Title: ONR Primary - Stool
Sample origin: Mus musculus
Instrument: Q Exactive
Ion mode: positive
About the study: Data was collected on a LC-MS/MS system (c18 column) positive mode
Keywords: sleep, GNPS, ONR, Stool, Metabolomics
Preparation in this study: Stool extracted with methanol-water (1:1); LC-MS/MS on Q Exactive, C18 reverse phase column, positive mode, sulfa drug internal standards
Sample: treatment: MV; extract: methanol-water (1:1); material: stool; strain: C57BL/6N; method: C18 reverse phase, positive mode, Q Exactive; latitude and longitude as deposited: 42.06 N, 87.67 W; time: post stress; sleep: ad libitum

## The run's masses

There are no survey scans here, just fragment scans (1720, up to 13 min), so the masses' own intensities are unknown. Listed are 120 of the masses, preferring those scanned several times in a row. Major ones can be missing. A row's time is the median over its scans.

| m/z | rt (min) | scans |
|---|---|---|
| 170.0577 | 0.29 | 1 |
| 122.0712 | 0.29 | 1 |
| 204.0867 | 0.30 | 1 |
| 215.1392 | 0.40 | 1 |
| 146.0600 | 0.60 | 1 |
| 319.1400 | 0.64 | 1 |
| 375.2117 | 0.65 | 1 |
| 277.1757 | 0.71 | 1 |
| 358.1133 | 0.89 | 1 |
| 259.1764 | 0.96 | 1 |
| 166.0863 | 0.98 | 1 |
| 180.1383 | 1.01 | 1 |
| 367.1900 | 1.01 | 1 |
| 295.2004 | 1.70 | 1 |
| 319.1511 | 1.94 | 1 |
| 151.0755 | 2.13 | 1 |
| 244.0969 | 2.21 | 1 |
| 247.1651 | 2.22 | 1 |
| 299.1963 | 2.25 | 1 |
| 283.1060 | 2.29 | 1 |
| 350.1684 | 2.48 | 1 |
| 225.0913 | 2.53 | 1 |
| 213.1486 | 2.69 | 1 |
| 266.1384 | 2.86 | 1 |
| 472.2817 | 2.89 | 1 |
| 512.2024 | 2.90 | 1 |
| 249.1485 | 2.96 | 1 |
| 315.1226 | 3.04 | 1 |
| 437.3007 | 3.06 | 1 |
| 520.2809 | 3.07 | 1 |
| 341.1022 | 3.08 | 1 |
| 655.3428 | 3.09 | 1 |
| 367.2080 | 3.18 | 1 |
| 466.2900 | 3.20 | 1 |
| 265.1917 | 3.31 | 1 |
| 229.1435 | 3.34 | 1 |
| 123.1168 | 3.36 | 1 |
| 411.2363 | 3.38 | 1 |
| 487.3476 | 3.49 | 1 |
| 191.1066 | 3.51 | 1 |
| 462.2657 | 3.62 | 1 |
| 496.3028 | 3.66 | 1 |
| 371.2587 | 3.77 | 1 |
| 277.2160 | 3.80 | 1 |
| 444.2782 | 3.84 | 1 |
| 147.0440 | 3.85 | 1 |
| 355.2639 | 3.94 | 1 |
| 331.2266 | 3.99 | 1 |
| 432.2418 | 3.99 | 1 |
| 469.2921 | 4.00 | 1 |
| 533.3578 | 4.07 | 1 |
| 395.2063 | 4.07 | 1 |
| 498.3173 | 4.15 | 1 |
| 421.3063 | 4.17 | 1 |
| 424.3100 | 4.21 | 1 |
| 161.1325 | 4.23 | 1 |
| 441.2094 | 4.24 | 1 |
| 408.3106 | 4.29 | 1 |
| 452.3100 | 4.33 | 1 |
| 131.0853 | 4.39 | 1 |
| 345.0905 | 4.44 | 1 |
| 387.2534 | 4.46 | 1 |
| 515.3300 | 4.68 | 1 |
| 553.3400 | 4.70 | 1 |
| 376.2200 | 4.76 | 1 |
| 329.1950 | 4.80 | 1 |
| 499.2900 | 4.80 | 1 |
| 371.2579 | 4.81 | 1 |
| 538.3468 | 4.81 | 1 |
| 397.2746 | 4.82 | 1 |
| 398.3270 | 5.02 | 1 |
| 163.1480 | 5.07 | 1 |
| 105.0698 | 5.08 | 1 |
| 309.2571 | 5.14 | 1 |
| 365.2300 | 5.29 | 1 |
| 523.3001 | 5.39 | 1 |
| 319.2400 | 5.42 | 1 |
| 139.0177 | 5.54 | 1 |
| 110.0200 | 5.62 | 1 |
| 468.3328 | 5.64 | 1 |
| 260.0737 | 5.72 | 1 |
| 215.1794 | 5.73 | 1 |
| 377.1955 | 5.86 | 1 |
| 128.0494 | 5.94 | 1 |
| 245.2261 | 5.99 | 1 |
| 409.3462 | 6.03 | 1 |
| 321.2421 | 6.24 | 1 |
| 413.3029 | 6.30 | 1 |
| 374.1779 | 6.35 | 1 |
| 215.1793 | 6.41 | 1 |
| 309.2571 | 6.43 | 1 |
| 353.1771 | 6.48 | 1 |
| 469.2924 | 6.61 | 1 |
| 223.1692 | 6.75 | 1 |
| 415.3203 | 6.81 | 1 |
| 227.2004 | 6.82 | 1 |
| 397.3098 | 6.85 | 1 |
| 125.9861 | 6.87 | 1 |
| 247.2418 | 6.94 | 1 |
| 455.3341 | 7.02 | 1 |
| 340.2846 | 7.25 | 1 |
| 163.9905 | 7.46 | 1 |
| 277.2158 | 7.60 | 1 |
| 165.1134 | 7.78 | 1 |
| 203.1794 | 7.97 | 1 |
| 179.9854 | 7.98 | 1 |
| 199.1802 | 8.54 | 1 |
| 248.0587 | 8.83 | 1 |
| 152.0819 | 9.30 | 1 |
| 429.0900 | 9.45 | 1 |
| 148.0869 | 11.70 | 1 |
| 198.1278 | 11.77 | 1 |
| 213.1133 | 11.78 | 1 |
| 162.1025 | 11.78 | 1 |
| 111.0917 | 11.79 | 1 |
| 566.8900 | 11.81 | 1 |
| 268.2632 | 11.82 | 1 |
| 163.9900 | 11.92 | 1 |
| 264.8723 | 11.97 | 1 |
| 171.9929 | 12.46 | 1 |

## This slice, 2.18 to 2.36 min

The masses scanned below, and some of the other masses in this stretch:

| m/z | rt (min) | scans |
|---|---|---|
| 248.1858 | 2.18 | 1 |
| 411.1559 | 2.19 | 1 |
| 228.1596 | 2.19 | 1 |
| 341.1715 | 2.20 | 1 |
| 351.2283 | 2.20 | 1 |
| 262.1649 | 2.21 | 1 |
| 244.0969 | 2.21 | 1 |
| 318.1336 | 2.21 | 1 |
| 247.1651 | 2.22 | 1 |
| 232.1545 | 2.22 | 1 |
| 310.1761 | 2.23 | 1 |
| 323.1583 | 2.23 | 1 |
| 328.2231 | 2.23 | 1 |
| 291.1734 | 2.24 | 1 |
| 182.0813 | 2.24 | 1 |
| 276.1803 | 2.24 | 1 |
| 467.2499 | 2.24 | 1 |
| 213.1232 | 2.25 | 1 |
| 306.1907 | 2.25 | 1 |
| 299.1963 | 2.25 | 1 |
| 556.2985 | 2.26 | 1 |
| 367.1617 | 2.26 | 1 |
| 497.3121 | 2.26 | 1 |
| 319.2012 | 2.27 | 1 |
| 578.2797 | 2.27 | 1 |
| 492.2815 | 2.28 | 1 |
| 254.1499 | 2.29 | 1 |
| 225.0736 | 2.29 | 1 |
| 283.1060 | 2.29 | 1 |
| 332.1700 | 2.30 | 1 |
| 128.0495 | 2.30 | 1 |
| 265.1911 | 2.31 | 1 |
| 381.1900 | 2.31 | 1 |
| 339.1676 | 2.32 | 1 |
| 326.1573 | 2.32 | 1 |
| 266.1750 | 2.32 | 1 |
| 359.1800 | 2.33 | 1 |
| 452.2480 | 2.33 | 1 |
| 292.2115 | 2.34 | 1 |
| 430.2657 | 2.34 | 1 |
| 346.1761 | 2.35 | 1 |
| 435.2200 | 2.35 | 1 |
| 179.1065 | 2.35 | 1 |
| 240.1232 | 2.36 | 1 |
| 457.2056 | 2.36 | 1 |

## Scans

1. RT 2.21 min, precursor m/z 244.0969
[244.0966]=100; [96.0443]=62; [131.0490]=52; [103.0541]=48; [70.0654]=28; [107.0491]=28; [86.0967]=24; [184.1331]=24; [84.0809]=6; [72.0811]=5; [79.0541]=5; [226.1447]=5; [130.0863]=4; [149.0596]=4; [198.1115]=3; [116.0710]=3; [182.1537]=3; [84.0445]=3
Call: Composition C14H14NO3+; not identified further. Confidence 0.94.
Peak assignments:
- 70.0654: C4H8N+
- 79.0541: C6H7+
- 84.0445: C4H6NO+
- 96.0443: C5H6NO+
- 103.0541: C8H7+
- 107.0491: C7H7O+
- 131.0490: C9H7O+
- 149.0596: C9H9O2+ loss of C5H5NO
- 244.0966: precursor

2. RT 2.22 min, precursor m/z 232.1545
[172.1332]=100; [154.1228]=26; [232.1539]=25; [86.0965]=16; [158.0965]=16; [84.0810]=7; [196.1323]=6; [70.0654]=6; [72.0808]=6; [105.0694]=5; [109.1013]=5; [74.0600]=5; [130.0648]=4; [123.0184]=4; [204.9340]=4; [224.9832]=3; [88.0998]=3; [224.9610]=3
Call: Composition C11H22NO4+; not identified further. Confidence 1.00.
Peak assignments:
- 70.0654: C4H8N+
- 72.0808: C4H10N+
- 74.0600: C3H8NO+
- 84.0810: C5H10N+
- 86.0965: C5H12N+
- 105.0694: C8H9+
- 109.1013: C8H13+
- 130.0648: C9H8N+
- 154.1228: C9H16NO+ loss of C2H6O3
- 172.1332: C9H18NO2+ loss of C2H4O2
- 196.1323: C11H18NO2+ loss of 2 H2O
- 232.1539: precursor

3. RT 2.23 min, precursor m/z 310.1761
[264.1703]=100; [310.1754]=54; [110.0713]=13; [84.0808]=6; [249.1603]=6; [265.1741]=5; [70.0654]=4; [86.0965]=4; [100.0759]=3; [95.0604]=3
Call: Likely formula C15H23N3O4 ([M+H]+, ion C15H24N3O4+). Confidence 0.74.
Peak assignments:
- 84.0808: C5H10N+
- 110.0713: C5H8N3+
- 249.1603: C14H21N2O2+ loss of CH3NO2
- 264.1703: C14H22N3O2+ loss of CH2O2
- 310.1754: precursor
Possible structures for C15H23N3O4 [M+H]+ (probability):
- 0.07 CC(=O)CCCCCCC(=O)NC(Cc1cnc[nH]1)C(=O)O (in silico)
- 0.05 CCCCCCCC(=O)C(=O)NC(Cc1cnc[nH]1)C(=O)O (in silico)
- 0.05 O=CCCCCCCCC(=O)NC(Cc1cnc[nH]1)C(=O)O (in silico)
- 0.83 none of these

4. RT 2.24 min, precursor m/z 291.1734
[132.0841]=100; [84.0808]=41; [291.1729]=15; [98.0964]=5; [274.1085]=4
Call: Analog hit: Met-Leu | CSCCC(N)C(=O)NC(CC(C)C)C(=O)O | [M+H]+ | delta +28.0313 | +C2H4. Ion C13H27N2O3S+, neutral C13H26N2O3S. The formula is firmer than the structure.
Peak assignments:
- 84.0808: C5H10N+
- 98.0964: C6H12N+
- 132.0841: C6H14NS+
- 291.1729: precursor

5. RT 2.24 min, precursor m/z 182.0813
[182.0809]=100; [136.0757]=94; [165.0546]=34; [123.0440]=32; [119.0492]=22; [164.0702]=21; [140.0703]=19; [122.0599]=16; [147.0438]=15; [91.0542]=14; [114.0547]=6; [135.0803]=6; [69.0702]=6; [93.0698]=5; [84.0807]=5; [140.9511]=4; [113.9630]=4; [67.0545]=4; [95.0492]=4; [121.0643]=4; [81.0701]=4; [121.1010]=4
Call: Composition C9H12NO3+; not identified further. Confidence 1.00.
Peak assignments:
- 67.0545: C5H7+
- 69.0702: C5H9+
- 81.0701: C6H9+
- 84.0807: C5H10N+ loss of C4H2O3
- 91.0542: C7H7+ loss of C2H5NO3
- 93.0698: C7H9+ loss of C2H3NO3
- 95.0492: C6H7O+ loss of C3H5NO2
- 114.0547: C5H8NO2+ loss of C4H4O
- 119.0492: C8H7O+ loss of CH5NO2
- 121.0643: C8H9O+ loss of CH3NO2
- 122.0599: C7H8NO+ loss of C2H4O2
- 123.0440: C7H7O2+ loss of C2H5NO
- 136.0757: C8H10NO+ loss of CH2O2
- 140.0703: C7H10NO2+ loss of C2H2O
- 147.0438: C9H7O2+ loss of H2O + NH3
- 164.0702: C9H10NO2+ loss of H2O
- 165.0546: C9H9O3+ loss of NH3
- 182.0809: precursor

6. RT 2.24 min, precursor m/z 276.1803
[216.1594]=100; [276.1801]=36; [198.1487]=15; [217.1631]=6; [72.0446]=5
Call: Likely formula C13H25NO5 ([M+H]+, ion C13H26NO5+). Confidence 0.96.
Peak assignments:
- 72.0446: C3H6NO+
- 198.1487: C11H20NO2+ loss of C2H6O3
- 216.1594: C11H22NO3+ loss of C2H4O2
- 276.1801: precursor

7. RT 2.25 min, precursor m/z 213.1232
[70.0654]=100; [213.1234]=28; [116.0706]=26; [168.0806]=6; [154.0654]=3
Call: Tentatively Pro-Pro, O=C(O)C1CCCN1C(=O)C1CCCN1 or a related isomer (C10H16N2O3, [M+H]+). Confidence 0.52. Class: Carboxylic acids and derivatives.
Peak assignments:
- 70.0654: C4H8N+
- 116.0706: C5H10NO2+ loss of C5H7NO
- 213.1234: precursor

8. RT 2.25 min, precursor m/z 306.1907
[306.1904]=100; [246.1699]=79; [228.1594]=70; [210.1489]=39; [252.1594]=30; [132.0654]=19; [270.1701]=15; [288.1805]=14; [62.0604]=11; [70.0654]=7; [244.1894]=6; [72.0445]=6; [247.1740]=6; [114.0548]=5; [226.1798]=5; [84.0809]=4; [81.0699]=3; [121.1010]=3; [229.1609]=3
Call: Likely formula C14H27NO6 ([M+H]+, ion C14H28NO6+). Confidence 0.99.
Peak assignments:
- 62.0604: C2H8NO+
- 70.0654: C4H8N+
- 72.0445: C3H6NO+
- 81.0699: C6H9+
- 84.0809: C5H10N+
- 114.0548: C5H8NO2+
- 132.0654: C5H10NO3+
- 210.1489: C12H20NO2+
- 226.1798: C13H24NO2+ loss of CH4O4
- 228.1594: C12H22NO3+ loss of C2H6O3
- 244.1894: C13H26NO3+ loss of CH2O3
- 246.1699: C12H24NO4+ loss of C2H4O2
- 252.1594: C14H22NO3+ loss of 3 H2O
- 270.1701: C14H24NO4+ loss of 2 H2O
- 288.1805: C14H26NO5+ loss of H2O
- 306.1904: precursor

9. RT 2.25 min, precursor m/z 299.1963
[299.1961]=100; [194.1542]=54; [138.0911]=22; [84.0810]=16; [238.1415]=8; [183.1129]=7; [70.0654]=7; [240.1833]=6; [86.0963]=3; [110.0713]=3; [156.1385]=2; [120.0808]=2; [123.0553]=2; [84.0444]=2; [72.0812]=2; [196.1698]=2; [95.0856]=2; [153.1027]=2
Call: Ion formula probably C15H27N2O4+. Confidence 0.89.
Peak assignments:
- 70.0654: C4H8N+
- 84.0810: C5H10N+
- 86.0963: C5H12N+
- 120.0808: C8H10N+
- 123.0553: C6H7N2O+
- 138.0911: C8H12NO+
- 156.1385: C9H18NO+
- 183.1129: C9H15N2O2+
- 194.1542: C12H20NO+
- 299.1961: precursor

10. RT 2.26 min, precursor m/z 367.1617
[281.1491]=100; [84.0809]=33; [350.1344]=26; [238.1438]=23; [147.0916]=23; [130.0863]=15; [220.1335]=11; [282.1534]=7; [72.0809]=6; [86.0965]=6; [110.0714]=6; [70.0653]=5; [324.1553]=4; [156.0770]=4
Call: Ion formula probably C16H23N4O6+. A better scan would help confirm this. Confidence 0.78.
Peak assignments:
- 70.0653: C4H8N+
- 72.0809: C4H10N+
- 84.0809: C5H10N+
- 86.0965: C5H12N+
- 110.0714: C5H8N3+
- 130.0863: C6H12NO2+
- 147.0916: C9H11N2+
- 220.1335: C13H18NO2+
- 238.1438: C13H20NO3+
- 281.1491: C14H21N2O4+ loss of C2H2N2O2
- 324.1553: C15H22N3O5+ loss of HNCO
- 350.1344: C16H20N3O6+ loss of NH3

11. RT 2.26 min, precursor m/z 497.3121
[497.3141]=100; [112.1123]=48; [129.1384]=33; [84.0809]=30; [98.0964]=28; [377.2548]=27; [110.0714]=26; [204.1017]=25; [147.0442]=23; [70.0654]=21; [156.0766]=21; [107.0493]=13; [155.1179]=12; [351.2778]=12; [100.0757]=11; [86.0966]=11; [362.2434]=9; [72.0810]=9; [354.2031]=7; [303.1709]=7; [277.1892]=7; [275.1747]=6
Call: Likely formula C28H40N4O4 ([M+H]+, ion C28H41N4O4+). Confidence 0.91.
Peak assignments:
- 70.0654: C4H8N+
- 72.0810: C4H10N+
- 84.0809: C5H10N+
- 86.0966: C5H12N+
- 98.0964: C6H12N+
- 100.0757: C5H10NO+
- 107.0493: C7H7O+
- 110.0714: C5H8N3+
- 112.1123: C7H14N+
- 129.1384: C7H17N2+
- 147.0442: C9H7O2+
- 155.1179: C8H15N2O+
- 156.0766: C6H10N3O2+
- 204.1017: C12H14NO2+
- 275.1747: C16H23N2O2+
- 303.1709: C17H23N2O3+
- 351.2778: C24H35N2+
- 362.2434: C20H32N3O3+
- 377.2548: C20H33N4O3+
- 497.3141: precursor
Possible structures for C28H40N4O4 [M+H]+ (probability):
- 0.20 O=C1CC(c2ccc(O)cc2)NCCCNCCCCN(C(=O)CCc2ccc(O)cc2)CCCN1 (in silico)
- 0.80 none of these

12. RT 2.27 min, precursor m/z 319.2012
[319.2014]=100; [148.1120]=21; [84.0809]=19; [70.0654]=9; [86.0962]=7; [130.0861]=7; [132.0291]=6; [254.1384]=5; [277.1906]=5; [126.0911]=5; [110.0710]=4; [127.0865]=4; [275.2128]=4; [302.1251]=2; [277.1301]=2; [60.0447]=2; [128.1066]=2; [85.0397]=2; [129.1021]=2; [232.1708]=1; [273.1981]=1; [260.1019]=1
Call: Ion formula probably C18H27N2O3+. A better scan would help confirm this. Confidence 0.73.
Peak assignments:
- 60.0447: C2H6NO+
- 70.0654: C4H8N+
- 84.0809: C5H10N+
- 85.0397: C3H5N2O+
- 86.0962: C5H12N+
- 126.0911: C7H12NO+
- 127.0865: C6H11N2O+
- 128.1066: C7H14NO+
- 129.1021: C6H13N2O+
- 130.0861: C6H12NO2+
- 148.1120: C10H14N+
- 232.1708: C15H22NO+ loss of C3H5NO2
- 275.2128: C17H27N2O+ loss of CO2
- 277.1906: C16H25N2O2+ loss of C2H2O
- 319.2014: precursor

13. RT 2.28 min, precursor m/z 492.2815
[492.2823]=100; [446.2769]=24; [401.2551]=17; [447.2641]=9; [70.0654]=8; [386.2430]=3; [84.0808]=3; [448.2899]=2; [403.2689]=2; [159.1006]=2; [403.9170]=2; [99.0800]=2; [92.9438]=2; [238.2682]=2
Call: Likely formula C24H37N5O6 ([M+H]+, ion C24H38N5O6+). Confidence 0.74.
Peak assignments:
- 70.0654: C4H8N+
- 84.0808: C5H10N+
- 99.0800: C6H11O+
- 386.2430: C22H32N3O3+
- 401.2551: C22H33N4O3+ loss of C2H5NO3
- 403.2689: C22H35N4O3+ loss of C2H3NO3
- 446.2769: C23H36N5O4+ loss of CH2O2
- 448.2899: C23H38N5O4+ loss of CO2
- 492.2823: precursor
Possible structures for C24H37N5O6 [M+H]+ (probability):
- 0.35 O=COCN1CCCN2CCN(CC(=O)O)CCCN(CC1)CC(Cc1ccc([N+](=O)[O-])cc1)C2
- 0.65 none of these

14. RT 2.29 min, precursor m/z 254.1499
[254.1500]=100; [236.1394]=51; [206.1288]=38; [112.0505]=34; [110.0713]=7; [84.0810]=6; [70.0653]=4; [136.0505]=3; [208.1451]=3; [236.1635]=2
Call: Likely formula C12H19N3O3 ([M+H]+, ion C12H20N3O3+). Confidence 0.72.
Peak assignments:
- 70.0653: C4H8N+
- 84.0810: C5H10N+
- 110.0713: C5H8N3+
- 112.0505: C4H6N3O+
- 136.0505: C6H6N3O+
- 206.1288: C11H16N3O+ loss of CH4O2
- 208.1451: C11H18N3O+ loss of CH2O2
- 236.1394: C12H18N3O2+ loss of H2O
- 254.1500: precursor

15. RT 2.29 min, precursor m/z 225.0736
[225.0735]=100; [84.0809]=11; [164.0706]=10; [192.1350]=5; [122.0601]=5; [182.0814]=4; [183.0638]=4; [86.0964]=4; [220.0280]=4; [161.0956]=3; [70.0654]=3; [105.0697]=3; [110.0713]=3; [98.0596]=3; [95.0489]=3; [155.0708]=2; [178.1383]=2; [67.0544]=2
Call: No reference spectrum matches. No formula scored well. Precursor loses C2H2O to 183.0638. Small ions: 155.0708 C8H11O3+, 122.0601 C7H8NO+, 110.0713 C5H8N3+, 105.0697 C8H9+, 70.0654 C4H8N+, 67.0544 C5H7+. Possible markers: 110.0713 (histidine immonium), 70.0654 (proline immonium).

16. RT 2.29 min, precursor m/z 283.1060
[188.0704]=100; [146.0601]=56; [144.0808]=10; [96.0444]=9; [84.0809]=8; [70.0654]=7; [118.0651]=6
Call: Composition C16H15N2O3+; not identified further. Confidence 0.94.
Peak assignments:
- 70.0654: C4H8N+
- 96.0444: C5H6NO+
- 118.0651: C8H8N+
- 144.0808: C10H10N+
- 146.0601: C9H8NO+
- 188.0704: C11H10NO2+ loss of C5H5NO
Possible structures for C16H15N2O3 [M]+ (probability):
- 0.23 O=C(O)C(Cc1c[nH]c2ccccc12)[n+]1cccc(O)c1 (in silico)
- 0.77 none of these

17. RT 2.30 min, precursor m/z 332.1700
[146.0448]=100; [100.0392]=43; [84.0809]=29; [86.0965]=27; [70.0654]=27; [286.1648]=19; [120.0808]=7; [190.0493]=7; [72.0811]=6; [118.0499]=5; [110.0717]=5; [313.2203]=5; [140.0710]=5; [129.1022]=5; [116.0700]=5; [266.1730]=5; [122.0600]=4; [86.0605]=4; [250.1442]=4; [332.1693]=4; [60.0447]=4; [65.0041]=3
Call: Likely formula C15H25NO7 ([M+H]+, ion C15H26NO7+). Confidence 0.87. Class: Carboxylic acids and derivatives.
Peak assignments:
- 70.0654: C4H8N+
- 72.0811: C4H10N+
- 84.0809: C5H10N+
- 86.0605: C4H8NO+
- 86.0965: C5H12N+
- 100.0392: C4H6NO2+
- 116.0700: C5H10NO2+
- 118.0499: C4H8NO3+
- 120.0808: C8H10N+
- 122.0600: C7H8NO+
- 140.0710: C7H10NO2+
- 146.0448: C5H8NO4+
- 286.1648: C14H24NO5+ loss of CH2O2
- 332.1693: precursor

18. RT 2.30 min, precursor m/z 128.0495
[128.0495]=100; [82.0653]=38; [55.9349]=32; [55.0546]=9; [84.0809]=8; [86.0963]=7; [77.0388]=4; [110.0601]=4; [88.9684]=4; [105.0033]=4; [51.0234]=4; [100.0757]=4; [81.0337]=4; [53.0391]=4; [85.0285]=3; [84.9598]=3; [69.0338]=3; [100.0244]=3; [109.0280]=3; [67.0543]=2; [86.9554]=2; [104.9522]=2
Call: Composition C9H6N+; not identified further. This ion alone may not settle the call.

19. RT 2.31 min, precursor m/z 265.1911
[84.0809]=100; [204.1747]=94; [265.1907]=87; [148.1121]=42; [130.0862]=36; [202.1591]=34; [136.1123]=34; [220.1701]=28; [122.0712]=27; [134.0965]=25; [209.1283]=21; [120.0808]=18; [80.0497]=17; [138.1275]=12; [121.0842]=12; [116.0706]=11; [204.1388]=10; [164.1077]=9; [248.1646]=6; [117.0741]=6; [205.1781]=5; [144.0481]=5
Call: Ion formula probably C15H25N2O2+. Confidence 0.79. Class: Carboxylic acids and derivatives.
Peak assignments:
- 80.0497: C5H6N+
- 84.0809: C5H10N+
- 116.0706: C5H10NO2+
- 120.0808: C8H10N+
- 130.0862: C6H12NO2+
- 134.0965: C9H12N+
- 136.1123: C9H14N+
- 138.1275: C9H16N+
- 148.1121: C10H14N+
- 164.1077: C10H14NO+
- 202.1591: C14H20N+ loss of CH5NO2
- 204.1388: C13H18NO+ loss of C2H7NO
- 204.1747: C14H22N+ loss of CH3NO2
- 209.1283: C11H17N2O2+ loss of C4H8
- 220.1701: C14H22NO+ loss of CH3NO
- 248.1646: C15H22NO2+ loss of NH3
- 265.1907: precursor

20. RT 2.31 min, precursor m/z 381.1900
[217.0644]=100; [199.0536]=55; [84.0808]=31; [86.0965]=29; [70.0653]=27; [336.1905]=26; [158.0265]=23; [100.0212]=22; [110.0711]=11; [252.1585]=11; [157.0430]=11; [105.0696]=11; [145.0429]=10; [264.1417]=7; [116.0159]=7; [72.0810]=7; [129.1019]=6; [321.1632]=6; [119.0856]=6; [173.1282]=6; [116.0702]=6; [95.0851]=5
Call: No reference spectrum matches. No formula scored well. Small ions: 119.0856 C9H11+, 116.0702 C5H10NO2+, 110.0711 C5H8N3+, 105.0696 C8H9+, 86.0965 C5H12N+, 84.0808 C5H10N+, 72.0810 C4H10N+, 70.0653 C4H8N+. Possible markers: 86.0965 (leucine or isoleucine immonium), 84.0808 (lysine or pipecolate immonium), 70.0653 (proline immonium).

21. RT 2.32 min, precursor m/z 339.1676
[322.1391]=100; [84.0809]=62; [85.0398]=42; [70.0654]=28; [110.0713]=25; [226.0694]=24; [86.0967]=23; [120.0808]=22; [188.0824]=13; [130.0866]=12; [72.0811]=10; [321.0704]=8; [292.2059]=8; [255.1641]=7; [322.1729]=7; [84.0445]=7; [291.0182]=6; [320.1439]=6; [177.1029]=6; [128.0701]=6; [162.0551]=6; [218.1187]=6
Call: Ion formula probably C18H24N2NaO3+. This ion alone may not settle the call. Confidence 0.87.
Peak assignments:
- 70.0654: C4H8N+
- 72.0811: C4H10N+
- 84.0445: C4H6NO+
- 84.0809: C5H10N+
- 85.0398: C3H5N2O+
- 86.0967: C5H12N+
- 120.0808: C8H10N+
- 128.0701: C6H10NO2+
- 130.0866: C6H12NO2+
- 162.0551: C9H8NO2+
- 177.1029: C10H13N2O+
- 188.0824: C12H12O2+•

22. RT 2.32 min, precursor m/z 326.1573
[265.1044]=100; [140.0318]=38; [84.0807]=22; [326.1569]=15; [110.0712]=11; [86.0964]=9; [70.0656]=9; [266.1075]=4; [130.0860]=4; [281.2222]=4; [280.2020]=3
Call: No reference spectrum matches. Tentative formulas, best first: C14H25NNaO6+ 0.08. Small ions: 110.0712 C5H8N3+, 86.0964 C5H12N+, 84.0807 C5H10N+, 70.0656 C4H8N+. Possible markers: 84.0807 (lysine or pipecolate immonium).

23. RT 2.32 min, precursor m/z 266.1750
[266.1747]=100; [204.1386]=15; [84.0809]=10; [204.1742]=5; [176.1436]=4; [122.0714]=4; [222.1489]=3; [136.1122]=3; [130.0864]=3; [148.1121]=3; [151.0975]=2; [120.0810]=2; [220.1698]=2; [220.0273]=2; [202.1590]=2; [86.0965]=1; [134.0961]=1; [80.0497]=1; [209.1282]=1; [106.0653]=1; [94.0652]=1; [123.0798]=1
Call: Composition C15H24NO3+; not identified further. Confidence 0.99.
Peak assignments:
- 80.0497: C5H6N+
- 84.0809: C5H10N+
- 86.0965: C5H12N+
- 94.0652: C6H8N+
- 106.0653: C7H8N+
- 120.0810: C8H10N+
- 123.0798: C8H11O+
- 130.0864: C6H12NO2+
- 134.0961: C9H12N+
- 136.1122: C9H14N+
- 148.1121: C10H14N+
- 176.1436: C12H18N+ loss of C3H6O3
- 202.1590: C14H20N+ loss of CH2O2 + H2O
- 204.1386: C13H18NO+ loss of C2H6O2
- 204.1742: C14H22N+ loss of CH2O3
- 220.1698: C14H22NO+ loss of CH2O2
- 222.1489: C13H20NO2+ loss of C2H4O
- 266.1747: precursor

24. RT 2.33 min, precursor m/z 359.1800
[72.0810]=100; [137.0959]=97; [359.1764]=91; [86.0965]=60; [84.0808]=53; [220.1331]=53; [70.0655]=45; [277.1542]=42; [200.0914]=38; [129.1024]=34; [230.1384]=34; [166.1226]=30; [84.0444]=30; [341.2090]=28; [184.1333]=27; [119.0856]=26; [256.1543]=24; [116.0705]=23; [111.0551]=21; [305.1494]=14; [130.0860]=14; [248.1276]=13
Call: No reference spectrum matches. Tentative formulas, best first: C16H27N2O7+ 0.67. The first would be C16H26N2O7 as [M+H]+. Under C16H27N2O7+: peaks explained: 305.1494 C16H21N2O4+, 277.1542 C15H21N2O3+, 256.1543 C13H22NO4+, 248.1276 C14H18NO3+, 230.1384 C11H20NO4+, 220.1331 C13H18NO2+, 200.0914 C9H14NO4+, 184.1333 C10H18NO2+, 166.1226 C10H16NO+, 137.0959 C9H13O+, 130.0860 C6H12NO2+, 129.1024 C6H13N2O+, 119.0856 C9H11+, 116.0705 C5H10NO2+, 111.0551 C5H7N2O+, 86.0965 C5H12N+, 84.0808 C5H10N+, 84.0444 C4H6NO+, 72.0810 C4H10N+, 70.0655 C4H8N+. Precursor loses 3 H2O to 305.1494, C5H7NO3 to 230.1384.

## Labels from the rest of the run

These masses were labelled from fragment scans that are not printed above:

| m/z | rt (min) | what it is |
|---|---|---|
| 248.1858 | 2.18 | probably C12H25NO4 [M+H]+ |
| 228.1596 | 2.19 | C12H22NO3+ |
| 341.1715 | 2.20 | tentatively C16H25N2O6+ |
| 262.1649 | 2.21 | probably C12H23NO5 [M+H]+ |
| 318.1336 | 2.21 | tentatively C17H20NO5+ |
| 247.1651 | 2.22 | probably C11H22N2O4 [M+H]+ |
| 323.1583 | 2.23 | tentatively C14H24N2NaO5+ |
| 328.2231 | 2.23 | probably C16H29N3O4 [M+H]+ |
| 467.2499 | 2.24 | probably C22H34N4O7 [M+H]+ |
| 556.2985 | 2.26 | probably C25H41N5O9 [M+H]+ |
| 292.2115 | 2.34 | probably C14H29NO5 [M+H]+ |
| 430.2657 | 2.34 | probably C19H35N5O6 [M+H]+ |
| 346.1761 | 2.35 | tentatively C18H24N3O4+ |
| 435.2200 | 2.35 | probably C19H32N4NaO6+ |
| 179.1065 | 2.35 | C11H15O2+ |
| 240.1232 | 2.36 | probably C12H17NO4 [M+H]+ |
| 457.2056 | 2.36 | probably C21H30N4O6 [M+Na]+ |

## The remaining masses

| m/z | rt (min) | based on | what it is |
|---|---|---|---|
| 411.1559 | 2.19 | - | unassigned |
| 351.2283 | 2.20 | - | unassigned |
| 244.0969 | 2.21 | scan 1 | C14H14NO3+ |
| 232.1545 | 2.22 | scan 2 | C11H22NO4+ |
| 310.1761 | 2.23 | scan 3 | probably C15H23N3O4 [M+H]+ |
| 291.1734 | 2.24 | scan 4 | probably C13H26N2O3S [M+H]+ |
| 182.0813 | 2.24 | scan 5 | C9H12NO3+ |
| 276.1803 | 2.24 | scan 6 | probably C13H25NO5 [M+H]+ |
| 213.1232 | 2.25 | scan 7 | tentatively Pro-Pro or an isomer, C10H16N2O3 [M+H]+ |
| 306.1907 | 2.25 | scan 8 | probably C14H27NO6 [M+H]+ |
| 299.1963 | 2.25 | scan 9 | tentatively C15H27N2O4+ |
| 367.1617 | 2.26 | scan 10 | tentatively C16H23N4O6+ |
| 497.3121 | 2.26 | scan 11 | probably C28H40N4O4 [M+H]+ |
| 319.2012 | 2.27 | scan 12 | tentatively C18H27N2O3+ |
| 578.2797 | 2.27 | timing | probably [M+Na]+ of the molecule that gives 556.2985 (C25H41N5O9) |
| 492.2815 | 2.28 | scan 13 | probably C24H37N5O6 [M+H]+ |
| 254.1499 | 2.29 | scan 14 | probably C12H19N3O3 [M+H]+ |
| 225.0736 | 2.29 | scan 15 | unassigned |
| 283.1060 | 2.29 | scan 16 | C16H15N2O3+ |
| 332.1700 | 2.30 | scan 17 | probably C15H25NO7 [M+H]+ |
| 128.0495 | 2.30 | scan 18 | probably C9H6N+ |
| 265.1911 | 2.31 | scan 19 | tentatively C15H25N2O2+ |
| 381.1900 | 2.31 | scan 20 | unassigned |
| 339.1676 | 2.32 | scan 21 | tentatively C18H24N2NaO3+ |
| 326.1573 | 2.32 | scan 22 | unassigned |
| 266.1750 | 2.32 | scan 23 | C15H24NO3+ |
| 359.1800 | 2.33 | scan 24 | unassigned |
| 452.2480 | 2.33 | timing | probably [M+Na]+ of the molecule that gives 430.2657 (C19H35N5O6) |

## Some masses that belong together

- At 2.26 min, 2 masses probably come from one molecule, C25H41N5O9: 556.2985 [M+H]+ and 578.2797 [M+Na]+.
- At 2.34 min, 2 masses probably come from one molecule, C19H35N5O6: 430.2657 [M+H]+ and 452.2480 [M+Na]+.